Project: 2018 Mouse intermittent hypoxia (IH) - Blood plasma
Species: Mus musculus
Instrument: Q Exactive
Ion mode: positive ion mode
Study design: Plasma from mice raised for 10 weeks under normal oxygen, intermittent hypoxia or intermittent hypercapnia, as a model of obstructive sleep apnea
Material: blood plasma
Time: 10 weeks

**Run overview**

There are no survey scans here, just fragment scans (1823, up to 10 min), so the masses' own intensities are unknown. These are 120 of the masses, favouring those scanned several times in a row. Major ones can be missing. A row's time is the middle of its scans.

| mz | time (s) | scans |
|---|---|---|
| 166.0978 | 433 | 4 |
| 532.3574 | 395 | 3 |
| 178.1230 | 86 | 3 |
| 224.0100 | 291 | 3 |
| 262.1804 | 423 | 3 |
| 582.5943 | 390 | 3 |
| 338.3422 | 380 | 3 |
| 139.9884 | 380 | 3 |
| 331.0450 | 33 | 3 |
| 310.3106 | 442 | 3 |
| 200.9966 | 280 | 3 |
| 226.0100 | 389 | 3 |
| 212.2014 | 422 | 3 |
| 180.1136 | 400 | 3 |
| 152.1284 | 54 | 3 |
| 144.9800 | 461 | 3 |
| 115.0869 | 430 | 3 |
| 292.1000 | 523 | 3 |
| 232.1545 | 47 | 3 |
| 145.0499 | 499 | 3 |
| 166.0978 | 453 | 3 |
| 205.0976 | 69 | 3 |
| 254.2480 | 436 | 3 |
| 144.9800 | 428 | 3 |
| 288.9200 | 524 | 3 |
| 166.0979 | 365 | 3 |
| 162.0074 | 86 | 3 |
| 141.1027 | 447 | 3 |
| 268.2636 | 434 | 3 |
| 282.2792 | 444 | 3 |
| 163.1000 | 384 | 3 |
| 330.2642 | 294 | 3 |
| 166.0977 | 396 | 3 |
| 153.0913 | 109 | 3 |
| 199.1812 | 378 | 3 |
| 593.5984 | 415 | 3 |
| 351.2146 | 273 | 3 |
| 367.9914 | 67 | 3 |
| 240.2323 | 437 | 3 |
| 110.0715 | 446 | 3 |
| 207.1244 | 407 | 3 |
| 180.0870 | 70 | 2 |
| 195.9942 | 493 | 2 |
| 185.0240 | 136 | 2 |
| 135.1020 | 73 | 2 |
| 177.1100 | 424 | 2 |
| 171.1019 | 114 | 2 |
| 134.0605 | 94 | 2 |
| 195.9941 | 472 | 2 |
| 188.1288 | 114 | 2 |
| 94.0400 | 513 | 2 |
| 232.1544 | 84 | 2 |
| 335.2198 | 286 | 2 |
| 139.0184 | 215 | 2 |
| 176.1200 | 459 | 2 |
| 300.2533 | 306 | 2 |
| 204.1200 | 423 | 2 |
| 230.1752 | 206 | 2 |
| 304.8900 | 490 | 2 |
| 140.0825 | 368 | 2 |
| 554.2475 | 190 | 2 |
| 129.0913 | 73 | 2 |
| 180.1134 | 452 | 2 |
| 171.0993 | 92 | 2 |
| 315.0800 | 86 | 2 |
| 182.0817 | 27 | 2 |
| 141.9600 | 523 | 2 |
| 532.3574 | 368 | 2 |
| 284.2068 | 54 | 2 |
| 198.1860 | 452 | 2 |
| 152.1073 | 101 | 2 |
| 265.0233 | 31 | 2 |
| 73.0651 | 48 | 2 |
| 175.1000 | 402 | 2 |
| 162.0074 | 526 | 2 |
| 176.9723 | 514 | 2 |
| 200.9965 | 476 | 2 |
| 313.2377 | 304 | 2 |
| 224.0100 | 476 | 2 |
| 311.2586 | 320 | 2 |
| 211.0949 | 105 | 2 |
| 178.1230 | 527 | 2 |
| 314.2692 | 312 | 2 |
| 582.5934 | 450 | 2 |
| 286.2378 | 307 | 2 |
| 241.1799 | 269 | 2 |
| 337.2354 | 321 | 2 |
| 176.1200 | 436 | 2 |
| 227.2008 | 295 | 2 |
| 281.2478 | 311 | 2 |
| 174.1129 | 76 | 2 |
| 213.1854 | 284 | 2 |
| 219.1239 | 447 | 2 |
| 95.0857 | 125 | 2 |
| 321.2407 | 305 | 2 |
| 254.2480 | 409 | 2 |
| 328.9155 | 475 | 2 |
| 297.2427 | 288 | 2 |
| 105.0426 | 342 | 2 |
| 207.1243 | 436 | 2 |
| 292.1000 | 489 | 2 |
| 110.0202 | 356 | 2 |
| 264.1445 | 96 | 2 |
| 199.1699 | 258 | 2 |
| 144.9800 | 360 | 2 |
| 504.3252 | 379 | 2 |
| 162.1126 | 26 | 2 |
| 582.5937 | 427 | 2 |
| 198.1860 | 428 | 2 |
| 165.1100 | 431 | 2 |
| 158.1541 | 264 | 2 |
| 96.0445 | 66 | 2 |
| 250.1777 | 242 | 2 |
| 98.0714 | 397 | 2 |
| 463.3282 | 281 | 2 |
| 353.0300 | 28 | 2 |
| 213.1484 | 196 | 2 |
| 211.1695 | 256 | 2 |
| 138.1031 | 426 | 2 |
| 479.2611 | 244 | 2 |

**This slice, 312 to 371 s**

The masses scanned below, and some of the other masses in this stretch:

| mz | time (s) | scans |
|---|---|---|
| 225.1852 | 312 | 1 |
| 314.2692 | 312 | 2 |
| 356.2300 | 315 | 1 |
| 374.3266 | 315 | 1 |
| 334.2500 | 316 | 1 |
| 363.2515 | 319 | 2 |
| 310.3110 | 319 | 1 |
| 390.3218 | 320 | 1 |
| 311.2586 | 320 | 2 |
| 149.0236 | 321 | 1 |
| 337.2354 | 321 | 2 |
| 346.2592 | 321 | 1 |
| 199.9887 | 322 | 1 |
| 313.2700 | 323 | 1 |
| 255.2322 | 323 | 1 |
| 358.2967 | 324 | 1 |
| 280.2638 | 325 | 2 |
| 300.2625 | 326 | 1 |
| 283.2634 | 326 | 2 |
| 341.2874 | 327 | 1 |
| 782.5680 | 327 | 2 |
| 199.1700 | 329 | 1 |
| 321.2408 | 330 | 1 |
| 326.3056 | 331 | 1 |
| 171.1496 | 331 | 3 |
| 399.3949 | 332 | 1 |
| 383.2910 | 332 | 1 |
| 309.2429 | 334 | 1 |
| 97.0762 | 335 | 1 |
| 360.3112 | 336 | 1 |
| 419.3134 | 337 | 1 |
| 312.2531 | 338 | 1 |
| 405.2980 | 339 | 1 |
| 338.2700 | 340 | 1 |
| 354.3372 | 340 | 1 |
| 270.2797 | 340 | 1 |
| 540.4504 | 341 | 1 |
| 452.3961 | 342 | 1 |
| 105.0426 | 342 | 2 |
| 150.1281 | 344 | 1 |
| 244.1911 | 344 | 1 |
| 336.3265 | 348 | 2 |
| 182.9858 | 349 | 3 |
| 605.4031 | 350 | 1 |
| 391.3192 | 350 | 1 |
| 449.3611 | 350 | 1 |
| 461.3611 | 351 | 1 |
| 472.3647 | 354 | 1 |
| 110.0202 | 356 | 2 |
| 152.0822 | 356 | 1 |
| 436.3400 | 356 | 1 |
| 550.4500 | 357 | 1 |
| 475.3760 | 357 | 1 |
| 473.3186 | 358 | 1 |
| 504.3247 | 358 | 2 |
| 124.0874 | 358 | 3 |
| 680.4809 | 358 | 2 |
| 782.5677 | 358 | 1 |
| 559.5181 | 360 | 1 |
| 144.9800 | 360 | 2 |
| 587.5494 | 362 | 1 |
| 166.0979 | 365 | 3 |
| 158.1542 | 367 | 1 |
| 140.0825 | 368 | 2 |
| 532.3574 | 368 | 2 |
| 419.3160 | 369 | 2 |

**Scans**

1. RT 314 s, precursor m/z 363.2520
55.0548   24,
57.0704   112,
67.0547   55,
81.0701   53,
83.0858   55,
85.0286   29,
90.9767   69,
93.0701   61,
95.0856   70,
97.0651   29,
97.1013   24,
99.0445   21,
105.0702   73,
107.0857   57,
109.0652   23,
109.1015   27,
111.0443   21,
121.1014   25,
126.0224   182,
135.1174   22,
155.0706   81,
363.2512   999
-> Ion formula probably C20H36NaO4+. This ion alone may not settle the call. Estimated probability 0.63.
Fragment ions:
55.0548 C4H7+
57.0704 C4H9+
67.0547 C5H7+
81.0701 C6H9+
83.0858 C6H11+
85.0286 C4H5O2+
93.0701 C7H9+
95.0856 C7H11+
97.0651 C6H9O+
97.1013 C7H13+
99.0445 C5H7O2+
105.0702 C8H9+
107.0857 C8H11+
109.0652 C7H9O+
109.1015 C8H13+
111.0443 C6H7O2+
121.1014 C9H13+
135.1174 C10H15+
155.0706 C8H11O3+
363.2512 C20H36NaO4+ (precursor)

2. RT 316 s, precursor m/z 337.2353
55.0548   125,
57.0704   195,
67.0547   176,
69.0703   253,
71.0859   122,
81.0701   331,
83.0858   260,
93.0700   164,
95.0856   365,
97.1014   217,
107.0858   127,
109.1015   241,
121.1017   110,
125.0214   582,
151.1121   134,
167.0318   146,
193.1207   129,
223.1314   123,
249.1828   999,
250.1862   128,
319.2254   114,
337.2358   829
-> Ion C18H34NaO4+, likely [M+Na]+ of C18H34O4; structure open. Estimated probability 0.74.
Fragment ions:
55.0548 C4H7+
57.0704 C4H9+
67.0547 C5H7+
69.0703 C5H9+
71.0859 C5H11+
81.0701 C6H9+
83.0858 C6H11+
93.0700 C7H9+
95.0856 C7H11+
97.1014 C7H13+
107.0858 C8H11+
109.1015 C8H13+
121.1017 C9H13+
125.0214 C4H6NaO3+
151.1121 C10H15O+
167.0318 C6H8NaO4+
193.1207 C10H18NaO2+
223.1314 C11H20NaO3+
249.1828 C14H26NaO2+ loss of C4H8O2
319.2254 C18H32NaO3+ loss of H2O
337.2358 C18H34NaO4+ (precursor)

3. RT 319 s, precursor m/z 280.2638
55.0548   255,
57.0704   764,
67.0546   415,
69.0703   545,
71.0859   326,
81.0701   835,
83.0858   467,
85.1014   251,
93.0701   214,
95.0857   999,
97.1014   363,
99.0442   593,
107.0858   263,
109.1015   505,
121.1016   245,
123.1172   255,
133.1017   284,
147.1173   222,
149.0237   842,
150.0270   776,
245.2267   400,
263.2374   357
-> The ion is C18H34NO+. Estimated probability 0.97.
Fragment ions:
55.0548 C4H7+
57.0704 C4H9+
67.0546 C5H7+
69.0703 C5H9+
71.0859 C5H11+
81.0701 C6H9+
83.0858 C6H11+
85.1014 C6H13+
93.0701 C7H9+
95.0857 C7H11+
97.1014 C7H13+
107.0858 C8H11+
109.1015 C8H13+
121.1016 C9H13+
123.1172 C9H15+
133.1017 C10H13+
147.1173 C11H15+
245.2267 C18H29+ loss of H2O + NH3
263.2374 C18H31O+ loss of NH3

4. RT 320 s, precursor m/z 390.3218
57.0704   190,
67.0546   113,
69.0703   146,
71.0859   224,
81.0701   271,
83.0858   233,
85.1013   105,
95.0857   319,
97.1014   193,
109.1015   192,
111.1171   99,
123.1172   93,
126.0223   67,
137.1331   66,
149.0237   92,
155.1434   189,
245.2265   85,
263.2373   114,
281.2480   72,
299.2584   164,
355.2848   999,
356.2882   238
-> Probably MG 18:1;O, C21H40O5, as [M+NH4]+. Estimated probability 0.72.
Fragment ions:
57.0704 C4H9+
67.0546 C5H7+
69.0703 C5H9+
71.0859 C5H11+
81.0701 C6H9+
83.0858 C6H11+
85.1013 C6H13+
95.0857 C7H11+
97.1014 C7H13+
109.1015 C8H13+
111.1171 C8H15+
123.1172 C9H15+
137.1331 C10H17+
155.1434 C10H19O+
245.2265 C18H29+
263.2373 C18H31O+
281.2480 C18H33O2+
299.2584 C18H35O3+ loss of C3H9NO2
355.2848 C21H39O4+ loss of H2O + NH3

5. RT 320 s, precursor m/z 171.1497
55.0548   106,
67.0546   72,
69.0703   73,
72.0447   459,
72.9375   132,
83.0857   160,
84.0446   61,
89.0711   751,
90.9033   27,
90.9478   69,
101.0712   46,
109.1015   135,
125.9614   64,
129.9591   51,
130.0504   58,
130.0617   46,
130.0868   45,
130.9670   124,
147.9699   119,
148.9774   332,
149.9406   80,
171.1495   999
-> Tentatively 3-Cyclohexyl-1,1-dimethylurea, CN(C)C(=O)NC1CCCCC1 (C9H18N2O, [M+H]+). Estimated probability 0.55.
Structure candidates for C9H18N2O [M+H]+, most likely first:
3-Cyclohexyl-1,1-dimethylurea, CN(C)C(=O)NC1CCCCC1, p=0.55
other, p=0.45
Fragment ions:
55.0548 C4H7+
67.0546 C5H7+
69.0703 C5H9+
72.0447 C3H6NO+ loss of C6H13N
83.0857 C6H11+ loss of C3H8N2O
84.0446 C4H6NO+ loss of C5H13N
89.0711 C3H9N2O+ loss of C6H10
101.0712 C4H9N2O+ loss of C5H10
109.1015 C8H13+ loss of CH6N2O
171.1495 C9H19N2O+ (precursor)

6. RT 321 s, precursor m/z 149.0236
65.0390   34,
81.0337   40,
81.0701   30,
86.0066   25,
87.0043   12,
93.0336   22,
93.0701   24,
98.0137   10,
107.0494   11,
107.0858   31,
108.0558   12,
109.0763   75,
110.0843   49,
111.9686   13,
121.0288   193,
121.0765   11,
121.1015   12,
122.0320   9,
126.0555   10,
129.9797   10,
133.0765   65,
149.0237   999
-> The ion is C8H5O3+.

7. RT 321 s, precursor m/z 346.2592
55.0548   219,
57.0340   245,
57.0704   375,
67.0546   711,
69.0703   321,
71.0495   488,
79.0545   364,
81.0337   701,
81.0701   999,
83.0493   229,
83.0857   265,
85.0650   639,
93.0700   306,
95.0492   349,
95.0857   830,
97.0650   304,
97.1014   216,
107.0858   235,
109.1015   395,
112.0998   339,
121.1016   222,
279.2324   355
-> Ion C18H36NO5+, likely [M+NH4]+ of C18H32O5; structure open. Estimated probability 0.88.
Fragment ions:
55.0548 C4H7+
57.0340 C3H5O+
57.0704 C4H9+
67.0546 C5H7+
69.0703 C5H9+
71.0495 C4H7O+
79.0545 C6H7+
81.0337 C5H5O+
81.0701 C6H9+
83.0493 C5H7O+
83.0857 C6H11+
85.0650 C5H9O+
93.0700 C7H9+
95.0492 C6H7O+
95.0857 C7H11+
97.0650 C6H9O+
97.1014 C7H13+
107.0858 C8H11+
109.1015 C8H13+
121.1016 C9H13+

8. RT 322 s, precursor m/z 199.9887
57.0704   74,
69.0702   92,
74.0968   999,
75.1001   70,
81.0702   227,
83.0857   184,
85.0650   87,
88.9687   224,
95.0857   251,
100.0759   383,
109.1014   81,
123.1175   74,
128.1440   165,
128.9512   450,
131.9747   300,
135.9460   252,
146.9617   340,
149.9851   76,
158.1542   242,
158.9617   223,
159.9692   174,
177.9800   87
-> Reads as inorganic or metal-containing ion. A better scan would help confirm this. Estimated probability 0.78.

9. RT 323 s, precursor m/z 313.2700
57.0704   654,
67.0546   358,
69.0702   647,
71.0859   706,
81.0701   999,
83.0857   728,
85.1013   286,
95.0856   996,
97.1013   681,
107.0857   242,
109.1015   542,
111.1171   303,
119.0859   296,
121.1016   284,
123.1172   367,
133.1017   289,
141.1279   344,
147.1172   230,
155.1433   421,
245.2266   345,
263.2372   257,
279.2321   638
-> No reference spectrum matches. No confident formula. Fragments with one fitting formula: 111.1171 C8H15+, 109.1015 C8H13+, 107.0857 C8H11+, 97.1013 C7H13+, 95.0856 C7H11+, 85.1013 C6H13+, 83.0857 C6H11+, 81.0701 C6H9+, 71.0859 C5H11+, 69.0702 C5H9+, 67.0546 C5H7+, 57.0704 C4H9+.

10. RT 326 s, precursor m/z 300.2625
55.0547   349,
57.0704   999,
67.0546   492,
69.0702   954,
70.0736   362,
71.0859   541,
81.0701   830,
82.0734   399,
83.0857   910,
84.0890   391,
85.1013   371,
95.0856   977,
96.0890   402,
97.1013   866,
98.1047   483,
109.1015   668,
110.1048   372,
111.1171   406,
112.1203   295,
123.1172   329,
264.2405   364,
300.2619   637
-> Ion formula probably C18H35O3+. The selected precursor is its M+1 isotope peak. Estimated probability 0.72.

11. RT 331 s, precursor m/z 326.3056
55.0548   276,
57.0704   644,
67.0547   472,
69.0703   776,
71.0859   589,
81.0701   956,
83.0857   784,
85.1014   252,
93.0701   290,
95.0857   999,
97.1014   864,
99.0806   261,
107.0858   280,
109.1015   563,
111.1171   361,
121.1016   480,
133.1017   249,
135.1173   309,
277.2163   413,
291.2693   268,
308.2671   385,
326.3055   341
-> The ion is C20H40NO2+. Estimated probability 1.00.
Fragment ions:
55.0548 C4H7+
57.0704 C4H9+
67.0547 C5H7+
69.0703 C5H9+
71.0859 C5H11+
81.0701 C6H9+
83.0857 C6H11+
85.1014 C6H13+
93.0701 C7H9+
95.0857 C7H11+
97.1014 C7H13+
99.0806 C6H11O+
107.0858 C8H11+
109.1015 C8H13+
111.1171 C8H15+
121.1016 C9H13+
133.1017 C10H13+
135.1173 C10H15+
291.2693 C20H35O+ loss of H2O + NH3
326.3055 C20H40NO2+ (precursor)

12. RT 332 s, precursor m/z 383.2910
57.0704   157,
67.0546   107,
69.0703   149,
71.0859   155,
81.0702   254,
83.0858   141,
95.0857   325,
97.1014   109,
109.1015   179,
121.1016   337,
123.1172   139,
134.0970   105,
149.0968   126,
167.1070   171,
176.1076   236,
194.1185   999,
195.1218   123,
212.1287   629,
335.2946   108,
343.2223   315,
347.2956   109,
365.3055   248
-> The ion is C21H39N2O4+. Estimated probability 0.98.
Fragment ions:
57.0704 C4H9+
67.0546 C5H7+
69.0703 C5H9+
71.0859 C5H11+
81.0702 C6H9+
83.0858 C6H11+
95.0857 C7H11+
97.1014 C7H13+
109.1015 C8H13+
121.1016 C9H13+
123.1172 C9H15+
134.0970 C9H12N+
149.0968 C10H13O+
167.1070 C10H15O2+
176.1076 C11H14NO+
194.1185 C11H16NO2+
212.1287 C11H18NO3+

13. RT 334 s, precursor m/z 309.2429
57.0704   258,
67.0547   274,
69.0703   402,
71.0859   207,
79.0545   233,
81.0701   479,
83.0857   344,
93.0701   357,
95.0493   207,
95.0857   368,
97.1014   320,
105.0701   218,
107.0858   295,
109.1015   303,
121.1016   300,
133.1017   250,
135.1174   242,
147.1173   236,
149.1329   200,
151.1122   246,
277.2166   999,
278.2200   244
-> The ion is C19H33O3+. Estimated probability 0.99. Class: Fatty Acyls.
Fragment ions:
57.0704 C4H9+
67.0547 C5H7+
69.0703 C5H9+
71.0859 C5H11+
79.0545 C6H7+
81.0701 C6H9+
83.0857 C6H11+
93.0701 C7H9+
95.0493 C6H7O+
95.0857 C7H11+
97.1014 C7H13+
105.0701 C8H9+
107.0858 C8H11+
109.1015 C8H13+
121.1016 C9H13+
133.1017 C10H13+
135.1174 C10H15+
147.1173 C11H15+
149.1329 C11H17+
151.1122 C10H15O+
277.2166 C18H29O2+ loss of CH4O

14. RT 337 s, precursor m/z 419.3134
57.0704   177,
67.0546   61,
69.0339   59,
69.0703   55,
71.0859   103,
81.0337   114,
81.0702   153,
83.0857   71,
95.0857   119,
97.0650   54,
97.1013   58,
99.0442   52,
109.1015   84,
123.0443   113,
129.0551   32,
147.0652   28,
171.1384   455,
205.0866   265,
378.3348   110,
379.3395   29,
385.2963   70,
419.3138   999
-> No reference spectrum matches. Candidate ion formulas, none certain: C24H44NaO4+ 0.13. Fragments with one fitting formula: 171.1384 C10H19O2+, 129.0551 C6H9O3+, 123.0443 C7H7O2+, 109.1015 C8H13+, 99.0442 C5H7O2+, 97.1013 C7H13+, 97.0650 C6H9O+, 95.0857 C7H11+, 83.0857 C6H11+, 81.0702 C6H9+, 81.0337 C5H5O+, 71.0859 C5H11+, 69.0703 C5H9+, 69.0339 C4H5O+, 67.0546 C5H7+, 57.0704 C4H9+.

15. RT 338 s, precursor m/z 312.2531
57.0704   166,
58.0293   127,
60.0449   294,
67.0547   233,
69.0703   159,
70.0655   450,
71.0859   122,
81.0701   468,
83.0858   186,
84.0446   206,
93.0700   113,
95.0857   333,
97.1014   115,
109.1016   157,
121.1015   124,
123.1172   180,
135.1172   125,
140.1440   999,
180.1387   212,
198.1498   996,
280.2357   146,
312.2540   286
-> Ion formula probably C18H34NO3+. Estimated probability 0.71.
Fragment ions:
57.0704 C4H9+
58.0293 C2H4NO+
60.0449 C2H6NO+
67.0547 C5H7+
69.0703 C5H9+
70.0655 C4H8N+
71.0859 C5H11+
81.0701 C6H9+
83.0858 C6H11+
84.0446 C4H6NO+
93.0700 C7H9+
95.0857 C7H11+
97.1014 C7H13+
109.1016 C8H13+
121.1015 C9H13+
123.1172 C9H15+
135.1172 C10H15+
140.1440 C9H18N+
180.1387 C11H18NO+
198.1498 C11H20NO2+
312.2540 C18H34NO3+ (precursor)

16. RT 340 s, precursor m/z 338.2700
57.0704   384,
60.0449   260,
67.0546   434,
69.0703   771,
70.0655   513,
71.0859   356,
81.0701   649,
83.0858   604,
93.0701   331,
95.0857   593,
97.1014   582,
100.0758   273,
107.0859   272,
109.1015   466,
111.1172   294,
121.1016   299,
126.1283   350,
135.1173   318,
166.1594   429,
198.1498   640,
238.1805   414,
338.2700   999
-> The ion is C20H36NO3+. Estimated probability 1.00.
Fragment ions:
57.0704 C4H9+
60.0449 C2H6NO+
67.0546 C5H7+
69.0703 C5H9+
70.0655 C4H8N+
71.0859 C5H11+
81.0701 C6H9+
83.0858 C6H11+
93.0701 C7H9+
95.0857 C7H11+
97.1014 C7H13+
100.0758 C5H10NO+
107.0859 C8H11+
109.1015 C8H13+
111.1172 C8H15+
121.1016 C9H13+
126.1283 C8H16N+
135.1173 C10H15+
166.1594 C11H20N+
198.1498 C11H20NO2+
238.1805 C14H24NO2+
338.2700 C20H36NO3+ (precursor)

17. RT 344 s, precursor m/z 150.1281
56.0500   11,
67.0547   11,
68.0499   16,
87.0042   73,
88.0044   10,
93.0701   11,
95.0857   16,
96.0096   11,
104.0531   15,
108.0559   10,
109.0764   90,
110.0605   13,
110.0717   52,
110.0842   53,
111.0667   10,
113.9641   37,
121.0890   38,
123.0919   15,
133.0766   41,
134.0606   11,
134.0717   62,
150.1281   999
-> Ion formula probably C10H16N+.

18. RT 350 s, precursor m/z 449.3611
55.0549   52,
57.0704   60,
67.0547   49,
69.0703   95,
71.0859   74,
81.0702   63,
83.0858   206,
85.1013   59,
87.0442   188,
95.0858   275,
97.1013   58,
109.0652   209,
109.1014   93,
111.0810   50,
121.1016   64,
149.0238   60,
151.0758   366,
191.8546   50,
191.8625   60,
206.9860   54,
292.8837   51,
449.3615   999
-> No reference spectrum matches. Candidate ion formulas, none certain: C26H50NaO4+ 0.11. Fragments with one fitting formula: 151.0758 C9H11O2+, 121.1016 C9H13+, 111.0810 C7H11O+, 109.1014 C8H13+, 109.0652 C7H9O+, 97.1013 C7H13+, 95.0858 C7H11+, 87.0442 C4H7O2+, 85.1013 C6H13+, 83.0858 C6H11+, 81.0702 C6H9+, 71.0859 C5H11+, 69.0703 C5H9+, 67.0547 C5H7+, 57.0704 C4H9+, 55.0549 C4H7+.

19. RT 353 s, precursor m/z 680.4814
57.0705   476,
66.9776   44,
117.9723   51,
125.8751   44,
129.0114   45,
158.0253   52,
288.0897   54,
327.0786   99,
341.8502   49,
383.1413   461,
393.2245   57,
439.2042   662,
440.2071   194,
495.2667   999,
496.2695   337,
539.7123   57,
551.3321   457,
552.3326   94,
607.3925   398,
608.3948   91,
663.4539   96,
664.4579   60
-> Tris(2,4-di-tert-butylphenyl)phosphate, CC(C)(C)c1ccc(OP(=O)(Oc2ccc(C(C)(C)C)cc2C(C)(C)C)Oc2ccc(C(C)(C)C)cc2C(C)(C)C)c(C(C)(C)C)c1 or a close isomer (C42H63O4P, [M+NH4]+). Estimated probability 0.92. Class: Organic phosphoric acids and derivatives.
Structure candidates for C42H63O4P [M+NH4]+, most likely first:
Tris(2,4-di-tert-butylphenyl)phosphate, CC(C)(C)c1ccc(OP(=O)(Oc2ccc(C(C)(C)C)cc2C(C)(C)C)Oc2ccc(C(C)(C)C)cc2C(C)(C)C)c(C(C)(C)C)c1, p=0.48
other, p=0.52
Fragment ions:
57.0705 C4H9+
327.0786 C18H16O4P+
383.1413 C22H24O4P+
439.2042 C26H32O4P+
495.2667 C30H40O4P+
607.3925 C38H56O4P+ loss of C4H11N
663.4539 C42H64O4P+ loss of NH3

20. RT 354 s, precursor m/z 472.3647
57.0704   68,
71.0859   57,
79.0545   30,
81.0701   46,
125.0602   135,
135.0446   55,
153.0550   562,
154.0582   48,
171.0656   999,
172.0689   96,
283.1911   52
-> Ion C26H50NO6+, likely [M+NH4]+ of C26H46O6; structure open. Estimated probability 0.93.
Fragment ions:
57.0704 C4H9+
71.0859 C5H11+
81.0701 C6H9+
125.0602 C7H9O2+
135.0446 C8H7O2+
153.0550 C8H9O3+
171.0656 C8H11O4+
283.1911 C16H27O4+

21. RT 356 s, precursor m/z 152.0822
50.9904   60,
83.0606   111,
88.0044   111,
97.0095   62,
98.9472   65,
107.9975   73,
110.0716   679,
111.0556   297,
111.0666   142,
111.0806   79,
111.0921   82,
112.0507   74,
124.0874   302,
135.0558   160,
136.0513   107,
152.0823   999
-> The ion is C7H10N3O+. Estimated probability 1.00.
Fragment ions:
83.0606 C4H7N2+ loss of C3H3NO
110.0716 C5H8N3+ loss of C2H2O
111.0556 C5H7N2O+ loss of C2H3N
112.0507 C4H6N3O+ loss of C3H4
124.0874 C6H10N3+ loss of CO
135.0558 C7H7N2O+ loss of NH3
136.0513 C6H6N3O+ loss of CH4
152.0823 C7H10N3O+ (precursor)

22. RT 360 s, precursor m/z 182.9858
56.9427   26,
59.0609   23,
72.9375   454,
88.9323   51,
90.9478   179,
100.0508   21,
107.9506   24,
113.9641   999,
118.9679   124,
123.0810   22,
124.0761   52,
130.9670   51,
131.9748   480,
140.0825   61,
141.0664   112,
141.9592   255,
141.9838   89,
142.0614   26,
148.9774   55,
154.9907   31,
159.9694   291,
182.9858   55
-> Reads as inorganic or metal-containing ion. Estimated probability 0.80.

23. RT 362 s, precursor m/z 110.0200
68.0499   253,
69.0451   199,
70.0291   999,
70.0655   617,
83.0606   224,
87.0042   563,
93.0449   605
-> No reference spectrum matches. No confident formula. Fragments with one fitting formula: 70.0291 C3H4NO+.

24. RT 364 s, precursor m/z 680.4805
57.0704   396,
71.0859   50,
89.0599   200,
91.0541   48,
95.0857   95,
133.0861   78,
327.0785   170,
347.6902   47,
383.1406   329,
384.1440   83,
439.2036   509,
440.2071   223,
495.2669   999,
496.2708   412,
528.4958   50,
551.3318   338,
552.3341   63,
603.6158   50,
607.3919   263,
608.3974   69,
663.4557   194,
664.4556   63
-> Tentatively Tris(2,4-di-tert-butylphenyl)phosphate, CC(C)(C)c1ccc(OP(=O)(Oc2ccc(C(C)(C)C)cc2C(C)(C)C)Oc2ccc(C(C)(C)C)cc2C(C)(C)C)c(C(C)(C)C)c1 (C42H63O4P, [M+NH4]+). Estimated probability 0.53. Class: Organic phosphoric acids and derivatives.
Structure candidates for C42H63O4P [M+NH4]+, most likely first:
Tris(2,4-di-tert-butylphenyl)phosphate, CC(C)(C)c1ccc(OP(=O)(Oc2ccc(C(C)(C)C)cc2C(C)(C)C)Oc2ccc(C(C)(C)C)cc2C(C)(C)C)c(C(C)(C)C)c1, p=0.53
tris(3,5-ditert-butylphenyl) phosphate, CC(C)(C)c1cc(OP(=O)(Oc2cc(C(C)(C)C)cc(C(C)(C)C)c2)Oc2cc(C(C)(C)C)cc(C(C)(C)C)c2)cc(C(C)(C)C)c1, p=0.06
other, p=0.41
Fragment ions:
57.0704 C4H9+
71.0859 C5H11+
91.0541 C7H7+
95.0857 C7H11+
327.0785 C18H16O4P+
383.1406 C22H24O4P+
439.2036 C26H32O4P+
495.2669 C30H40O4P+
551.3318 C34H48O4P+
607.3919 C38H56O4P+ loss of C4H11N
663.4557 C42H64O4P+ loss of NH3

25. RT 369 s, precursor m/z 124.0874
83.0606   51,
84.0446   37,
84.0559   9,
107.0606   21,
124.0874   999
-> The ion is C6H10N3+. Estimated probability 1.00. Class: Diazines.
Fragment ions:
83.0606 C4H7N2+ loss of C2H3N
84.0559 C3H6N3+ loss of C3H4
107.0606 C6H7N2+ loss of NH3
124.0874 C6H10N3+ (precursor)

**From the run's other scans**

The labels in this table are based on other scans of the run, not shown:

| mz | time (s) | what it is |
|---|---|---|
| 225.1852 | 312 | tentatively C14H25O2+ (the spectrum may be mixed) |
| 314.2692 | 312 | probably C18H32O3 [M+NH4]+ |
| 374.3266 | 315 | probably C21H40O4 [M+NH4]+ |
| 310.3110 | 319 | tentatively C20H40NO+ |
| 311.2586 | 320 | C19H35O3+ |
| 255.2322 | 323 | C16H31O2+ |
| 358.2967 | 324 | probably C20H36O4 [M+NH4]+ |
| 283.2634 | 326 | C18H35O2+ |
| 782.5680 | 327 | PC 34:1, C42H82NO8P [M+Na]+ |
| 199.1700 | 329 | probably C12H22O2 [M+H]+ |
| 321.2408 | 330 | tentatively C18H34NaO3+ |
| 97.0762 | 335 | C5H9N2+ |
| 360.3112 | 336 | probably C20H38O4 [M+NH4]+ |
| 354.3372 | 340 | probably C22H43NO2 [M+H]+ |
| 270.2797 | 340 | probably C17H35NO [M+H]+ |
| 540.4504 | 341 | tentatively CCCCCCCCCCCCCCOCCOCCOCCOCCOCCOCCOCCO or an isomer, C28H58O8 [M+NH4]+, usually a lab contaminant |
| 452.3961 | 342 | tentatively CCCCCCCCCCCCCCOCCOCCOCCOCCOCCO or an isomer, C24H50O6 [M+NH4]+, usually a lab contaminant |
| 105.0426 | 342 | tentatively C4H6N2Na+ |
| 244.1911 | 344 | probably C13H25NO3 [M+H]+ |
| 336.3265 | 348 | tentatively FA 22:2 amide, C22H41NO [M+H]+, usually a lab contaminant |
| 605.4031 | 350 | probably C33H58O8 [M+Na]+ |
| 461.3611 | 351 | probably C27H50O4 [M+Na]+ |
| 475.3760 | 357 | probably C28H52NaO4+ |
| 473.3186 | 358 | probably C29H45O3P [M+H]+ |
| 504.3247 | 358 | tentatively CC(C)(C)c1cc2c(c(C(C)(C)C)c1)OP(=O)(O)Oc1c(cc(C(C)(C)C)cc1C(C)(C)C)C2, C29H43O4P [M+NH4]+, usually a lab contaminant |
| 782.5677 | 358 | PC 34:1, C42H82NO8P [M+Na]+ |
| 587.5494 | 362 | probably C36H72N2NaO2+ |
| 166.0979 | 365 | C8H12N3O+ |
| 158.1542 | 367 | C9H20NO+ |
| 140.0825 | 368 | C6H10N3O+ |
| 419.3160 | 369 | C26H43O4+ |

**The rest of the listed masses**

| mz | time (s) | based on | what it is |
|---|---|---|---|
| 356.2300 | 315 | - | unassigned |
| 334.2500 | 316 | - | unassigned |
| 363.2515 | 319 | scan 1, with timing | probably [M+Na]+ of the molecule that gives 358.2967 (C20H36O4) |
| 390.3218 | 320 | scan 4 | likely MG 18:1;O, C21H40O5 [M+NH4]+ |
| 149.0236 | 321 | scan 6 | probably C8H5O3+ |
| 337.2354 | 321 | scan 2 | probably C18H34O4 [M+Na]+ |
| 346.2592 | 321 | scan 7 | probably C18H32O5 [M+NH4]+ |
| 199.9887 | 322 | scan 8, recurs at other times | probably an inorganic or metal-containing ion (perhaps background, or a peak's tail) |
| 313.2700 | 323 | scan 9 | unassigned |
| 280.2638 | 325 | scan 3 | C18H34NO+ |
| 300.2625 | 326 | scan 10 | perhaps an isotope peak of C18H35O3+ |
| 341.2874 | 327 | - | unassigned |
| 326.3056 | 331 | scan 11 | C20H40NO2+ |
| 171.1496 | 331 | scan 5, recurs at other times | tentatively 3-Cyclohexyl-1,1-dimethylurea, C9H18N2O [M+H]+ (perhaps background, or a peak's tail) |
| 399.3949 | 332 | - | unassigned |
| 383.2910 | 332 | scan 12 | C21H39N2O4+ |
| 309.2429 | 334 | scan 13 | C19H33O3+ |
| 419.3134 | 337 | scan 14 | unassigned |
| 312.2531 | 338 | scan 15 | tentatively C18H34NO3+ |
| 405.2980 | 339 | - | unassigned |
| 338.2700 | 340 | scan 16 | C20H36NO3+ |
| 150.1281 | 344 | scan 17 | tentatively C10H16N+ |
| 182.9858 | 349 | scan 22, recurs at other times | probably an inorganic or metal-containing ion (perhaps background, or a peak's tail) |
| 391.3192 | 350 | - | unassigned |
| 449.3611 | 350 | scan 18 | unassigned |
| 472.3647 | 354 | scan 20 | probably C26H46O6 [M+NH4]+ |
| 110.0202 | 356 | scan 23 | unassigned |
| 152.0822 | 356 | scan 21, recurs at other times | C7H10N3O+ (perhaps background, or a peak's tail) |
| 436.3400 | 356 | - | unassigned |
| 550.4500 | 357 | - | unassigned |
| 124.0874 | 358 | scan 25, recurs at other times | C6H10N3+ (perhaps background, or a peak's tail) |
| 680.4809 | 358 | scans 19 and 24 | Tris(2,4-di-tert-butylphenyl)phosphate or an isomer, C42H63O4P [M+NH4]+, usually a lab contaminant |
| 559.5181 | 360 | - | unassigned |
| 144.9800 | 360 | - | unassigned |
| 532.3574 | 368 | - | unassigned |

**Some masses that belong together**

- At 324 s, 2 masses probably come from one molecule, C20H36O4: 358.2967 [M+NH4]+ and 363.2515 [M+Na]+.